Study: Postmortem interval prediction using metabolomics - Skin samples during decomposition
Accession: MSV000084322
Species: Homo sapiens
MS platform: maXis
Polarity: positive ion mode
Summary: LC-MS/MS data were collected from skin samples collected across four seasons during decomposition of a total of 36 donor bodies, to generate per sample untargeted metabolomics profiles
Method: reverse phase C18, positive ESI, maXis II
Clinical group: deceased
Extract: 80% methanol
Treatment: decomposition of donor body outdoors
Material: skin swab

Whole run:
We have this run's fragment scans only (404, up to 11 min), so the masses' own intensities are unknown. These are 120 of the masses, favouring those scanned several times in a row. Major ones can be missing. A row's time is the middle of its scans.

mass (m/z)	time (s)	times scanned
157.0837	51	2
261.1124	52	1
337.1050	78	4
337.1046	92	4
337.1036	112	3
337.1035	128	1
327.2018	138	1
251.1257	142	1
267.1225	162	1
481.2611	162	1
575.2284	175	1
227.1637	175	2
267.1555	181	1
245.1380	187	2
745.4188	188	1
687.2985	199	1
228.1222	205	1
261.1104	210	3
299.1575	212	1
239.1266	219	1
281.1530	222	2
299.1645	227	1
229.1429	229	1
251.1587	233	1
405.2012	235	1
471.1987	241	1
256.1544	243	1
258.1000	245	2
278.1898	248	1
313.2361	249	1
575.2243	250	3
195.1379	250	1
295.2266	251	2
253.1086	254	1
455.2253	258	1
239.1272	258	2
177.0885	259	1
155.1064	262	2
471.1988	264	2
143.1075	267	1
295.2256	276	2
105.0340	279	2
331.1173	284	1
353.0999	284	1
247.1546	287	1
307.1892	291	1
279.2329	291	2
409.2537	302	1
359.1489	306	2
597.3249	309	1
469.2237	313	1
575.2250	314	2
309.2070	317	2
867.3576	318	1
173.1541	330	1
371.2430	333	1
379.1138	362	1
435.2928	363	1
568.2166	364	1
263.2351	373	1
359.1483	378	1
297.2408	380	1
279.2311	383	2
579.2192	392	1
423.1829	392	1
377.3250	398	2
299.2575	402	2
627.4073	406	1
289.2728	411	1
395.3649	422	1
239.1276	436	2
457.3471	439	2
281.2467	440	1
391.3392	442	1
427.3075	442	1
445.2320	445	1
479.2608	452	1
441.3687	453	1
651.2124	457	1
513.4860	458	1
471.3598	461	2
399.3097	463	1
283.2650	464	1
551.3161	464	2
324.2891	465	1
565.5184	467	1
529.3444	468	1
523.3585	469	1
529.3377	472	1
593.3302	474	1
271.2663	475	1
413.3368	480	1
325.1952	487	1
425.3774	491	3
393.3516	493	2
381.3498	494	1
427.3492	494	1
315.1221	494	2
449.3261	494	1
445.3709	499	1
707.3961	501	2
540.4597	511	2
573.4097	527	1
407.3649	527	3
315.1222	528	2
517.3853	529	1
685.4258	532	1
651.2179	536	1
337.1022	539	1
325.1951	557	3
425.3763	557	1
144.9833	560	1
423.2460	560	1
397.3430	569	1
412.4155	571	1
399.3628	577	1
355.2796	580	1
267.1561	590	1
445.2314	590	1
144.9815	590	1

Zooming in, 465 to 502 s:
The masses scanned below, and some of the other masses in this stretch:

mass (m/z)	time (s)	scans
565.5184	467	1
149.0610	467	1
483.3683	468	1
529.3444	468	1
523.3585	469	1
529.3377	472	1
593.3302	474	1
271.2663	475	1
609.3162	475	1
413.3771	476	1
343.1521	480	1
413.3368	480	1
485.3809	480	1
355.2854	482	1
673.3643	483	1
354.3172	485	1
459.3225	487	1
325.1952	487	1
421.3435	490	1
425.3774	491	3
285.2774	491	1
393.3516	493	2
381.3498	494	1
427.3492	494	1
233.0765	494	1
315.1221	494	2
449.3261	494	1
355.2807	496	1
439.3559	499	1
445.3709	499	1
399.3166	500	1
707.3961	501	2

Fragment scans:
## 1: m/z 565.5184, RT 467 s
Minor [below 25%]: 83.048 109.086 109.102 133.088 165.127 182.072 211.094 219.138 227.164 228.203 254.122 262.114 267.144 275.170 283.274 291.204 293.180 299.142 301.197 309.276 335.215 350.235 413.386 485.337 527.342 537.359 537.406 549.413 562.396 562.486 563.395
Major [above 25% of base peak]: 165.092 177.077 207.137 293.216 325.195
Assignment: Ion formula C36H69O4+; adduct and structure open. This scan alone may not settle the call. Some main peaks are unassigned, so the spectrum may be mixed.

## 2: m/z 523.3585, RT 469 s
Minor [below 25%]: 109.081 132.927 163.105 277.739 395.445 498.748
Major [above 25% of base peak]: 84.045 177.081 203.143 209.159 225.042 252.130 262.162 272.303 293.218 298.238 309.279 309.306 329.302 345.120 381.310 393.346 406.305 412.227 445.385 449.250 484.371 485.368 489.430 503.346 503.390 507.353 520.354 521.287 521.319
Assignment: Ion formula C28H52NaO7+; adduct and structure open. Another ion of the same compound would help confirm this.

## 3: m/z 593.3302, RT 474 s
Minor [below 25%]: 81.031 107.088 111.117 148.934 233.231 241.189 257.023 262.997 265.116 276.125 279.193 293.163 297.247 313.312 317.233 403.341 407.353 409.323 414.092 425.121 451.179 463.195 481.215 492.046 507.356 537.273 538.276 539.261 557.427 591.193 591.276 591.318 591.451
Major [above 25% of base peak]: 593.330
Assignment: Mass differences fit C4H8 to 537.273. Fragments with one fitting formula: 111.117 C8H15+. No formula scored well. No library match.

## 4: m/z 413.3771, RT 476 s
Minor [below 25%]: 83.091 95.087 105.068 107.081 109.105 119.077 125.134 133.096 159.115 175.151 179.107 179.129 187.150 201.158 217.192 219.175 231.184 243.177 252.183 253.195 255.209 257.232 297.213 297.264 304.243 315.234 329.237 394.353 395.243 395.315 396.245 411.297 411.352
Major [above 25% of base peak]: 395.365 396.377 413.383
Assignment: Ion formula probably C29H49O+.

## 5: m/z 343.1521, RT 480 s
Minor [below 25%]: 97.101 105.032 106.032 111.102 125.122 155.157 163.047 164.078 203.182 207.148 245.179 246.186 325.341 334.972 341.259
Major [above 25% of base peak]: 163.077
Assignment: Likely Di(propylene glycol) dibenzoate, CC(COCC(C)OC(=O)c1ccccc1)OC(=O)c1ccccc1 (C20H22O5, [M+H]+). This scan alone may not settle the call.
Chance of each structure for C20H22O5 [M+H]+:
  Di(propylene glycol) dibenzoate, CC(COCC(C)OC(=O)c1ccccc1)OC(=O)c1ccccc1, p=0.76
  2-(2-benzoyloxypropoxy)propyl benzoate, CC(COC(=O)c1ccccc1)OCC(C)OC(=O)c1ccccc1, p=0.05
  3-(3-benzoyloxypropoxy)propyl benzoate, O=C(OCCCOCCCOC(=O)c1ccccc1)c1ccccc1, p=0.03
  not listed, p=0.16

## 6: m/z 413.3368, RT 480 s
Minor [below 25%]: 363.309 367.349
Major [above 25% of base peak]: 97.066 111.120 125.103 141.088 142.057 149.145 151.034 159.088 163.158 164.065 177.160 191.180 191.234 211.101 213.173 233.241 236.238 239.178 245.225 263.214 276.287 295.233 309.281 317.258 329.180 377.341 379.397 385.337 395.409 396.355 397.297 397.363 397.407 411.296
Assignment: Ion formula probably C28H45O2+. This scan alone may not settle the call. Some main peaks are unassigned, so the spectrum may be mixed.

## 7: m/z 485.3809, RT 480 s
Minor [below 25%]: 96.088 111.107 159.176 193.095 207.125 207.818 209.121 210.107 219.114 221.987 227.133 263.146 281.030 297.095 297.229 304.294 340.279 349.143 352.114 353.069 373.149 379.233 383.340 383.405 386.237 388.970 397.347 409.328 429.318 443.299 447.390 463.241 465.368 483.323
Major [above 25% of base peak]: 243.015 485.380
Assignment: Mass differences fit C4H8 to 429.318. Fragments with one fitting formula: 159.176 C10H23O+. No formula scored well. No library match.

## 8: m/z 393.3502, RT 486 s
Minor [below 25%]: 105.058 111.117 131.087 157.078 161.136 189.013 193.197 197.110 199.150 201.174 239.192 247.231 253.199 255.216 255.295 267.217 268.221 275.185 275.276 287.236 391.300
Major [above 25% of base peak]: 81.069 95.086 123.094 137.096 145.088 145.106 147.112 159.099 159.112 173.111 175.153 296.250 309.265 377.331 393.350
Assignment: Ion formula probably C29H45+. This scan alone may not settle the call. Some main peaks are unassigned, so the spectrum may be mixed.

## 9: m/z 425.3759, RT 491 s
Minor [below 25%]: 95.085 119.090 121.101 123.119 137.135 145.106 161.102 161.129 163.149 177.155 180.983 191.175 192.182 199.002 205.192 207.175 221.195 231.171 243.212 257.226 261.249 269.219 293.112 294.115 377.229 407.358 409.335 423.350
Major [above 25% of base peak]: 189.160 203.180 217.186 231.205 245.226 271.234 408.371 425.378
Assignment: Ion formula probably C30H49O+. Some main peaks are unassigned, so the spectrum may be mixed.

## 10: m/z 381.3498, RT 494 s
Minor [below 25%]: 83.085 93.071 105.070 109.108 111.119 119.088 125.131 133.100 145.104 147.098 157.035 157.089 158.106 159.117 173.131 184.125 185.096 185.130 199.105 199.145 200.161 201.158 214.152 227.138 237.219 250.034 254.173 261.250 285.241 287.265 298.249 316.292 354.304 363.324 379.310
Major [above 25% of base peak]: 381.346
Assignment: Fragments with one fitting formula: 159.117 C12H15+, 125.131 C9H17+, 93.071 C7H9+, 83.085 C6H11+. No formula scored well. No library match.

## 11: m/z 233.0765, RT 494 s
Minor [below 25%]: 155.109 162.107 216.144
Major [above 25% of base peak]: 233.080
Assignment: Ion formula C11H14NaO4+; adduct and structure open. Another ion of the same compound would help confirm this.

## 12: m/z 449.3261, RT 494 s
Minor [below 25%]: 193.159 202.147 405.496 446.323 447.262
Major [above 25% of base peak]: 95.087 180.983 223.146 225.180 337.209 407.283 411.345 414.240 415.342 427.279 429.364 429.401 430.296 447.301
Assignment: Mass differences fit C3H6 to 407.283. Ion formula probably C25H46NaO5+. Another ion of the same compound would help confirm this.

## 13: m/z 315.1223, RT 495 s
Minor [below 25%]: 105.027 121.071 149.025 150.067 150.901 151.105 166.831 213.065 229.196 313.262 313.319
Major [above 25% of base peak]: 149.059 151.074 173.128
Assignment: [M+H]+ of C18H18O5; best candidate, uncertain: Diethylene glycol dibenzoate, O=C(OCCOCCOC(=O)c1ccccc1)c1ccccc1. This scan alone may not settle the call.
Chance of each structure for C18H18O5 [M+H]+:
  Diethylene glycol dibenzoate, O=C(OCCOCCOC(=O)c1ccccc1)c1ccccc1, p=0.55
  not listed, p=0.45

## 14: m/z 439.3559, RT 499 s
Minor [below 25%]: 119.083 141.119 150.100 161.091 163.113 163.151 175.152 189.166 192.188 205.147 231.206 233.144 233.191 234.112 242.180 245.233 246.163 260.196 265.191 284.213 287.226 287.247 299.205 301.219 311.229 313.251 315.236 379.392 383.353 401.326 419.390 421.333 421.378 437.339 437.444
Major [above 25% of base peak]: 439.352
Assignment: Ion formula probably C30H47O2+.

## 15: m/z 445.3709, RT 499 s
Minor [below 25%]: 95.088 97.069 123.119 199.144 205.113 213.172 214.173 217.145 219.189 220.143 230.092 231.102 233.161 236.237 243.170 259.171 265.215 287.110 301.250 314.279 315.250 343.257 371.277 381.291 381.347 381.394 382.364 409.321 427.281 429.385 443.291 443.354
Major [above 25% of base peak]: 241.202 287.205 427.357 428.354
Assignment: Ion formula probably C29H49O3+. This scan alone may not settle the call. Some main peaks are unassigned, so the spectrum may be mixed.

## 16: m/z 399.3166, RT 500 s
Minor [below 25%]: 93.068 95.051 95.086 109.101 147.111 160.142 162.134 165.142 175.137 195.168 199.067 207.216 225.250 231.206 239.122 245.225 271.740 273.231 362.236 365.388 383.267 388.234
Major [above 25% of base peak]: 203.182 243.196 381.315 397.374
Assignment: Fragments with one fitting formula: 147.111 C6H15N2O2+, 95.086 C7H11+. No formula scored well. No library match.

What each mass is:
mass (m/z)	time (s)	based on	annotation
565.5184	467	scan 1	probably C36H69O4+ (the spectrum may be mixed)
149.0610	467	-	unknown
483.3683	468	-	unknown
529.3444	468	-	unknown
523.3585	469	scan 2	probably C28H52NaO7+
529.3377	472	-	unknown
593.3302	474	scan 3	unknown
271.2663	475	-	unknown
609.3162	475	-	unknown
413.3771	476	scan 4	tentatively C29H49O+
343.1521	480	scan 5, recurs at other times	likely Di(propylene glycol) dibenzoate, C20H22O5 [M+H]+, usually a lab contaminant (perhaps background, or a peak's tail)
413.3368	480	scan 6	tentatively C28H45O2+ (the spectrum may be mixed)
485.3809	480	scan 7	unknown
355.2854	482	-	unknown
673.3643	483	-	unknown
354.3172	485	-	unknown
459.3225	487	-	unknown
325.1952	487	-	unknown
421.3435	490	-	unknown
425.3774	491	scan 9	tentatively C30H49O+ (the spectrum may be mixed)
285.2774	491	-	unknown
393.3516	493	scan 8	tentatively C29H45+ (the spectrum may be mixed)
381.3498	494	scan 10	unknown
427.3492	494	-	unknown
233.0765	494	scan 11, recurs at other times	probably C11H14NaO4+ (perhaps background, or a peak's tail)
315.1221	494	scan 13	tentatively Diethylene glycol dibenzoate, C18H18O5 [M+H]+, usually a lab contaminant
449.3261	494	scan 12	tentatively C25H46NaO5+
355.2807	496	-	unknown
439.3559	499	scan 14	tentatively C30H47O2+
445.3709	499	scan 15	tentatively C29H49O3+ (the spectrum may be mixed)
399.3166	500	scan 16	unknown
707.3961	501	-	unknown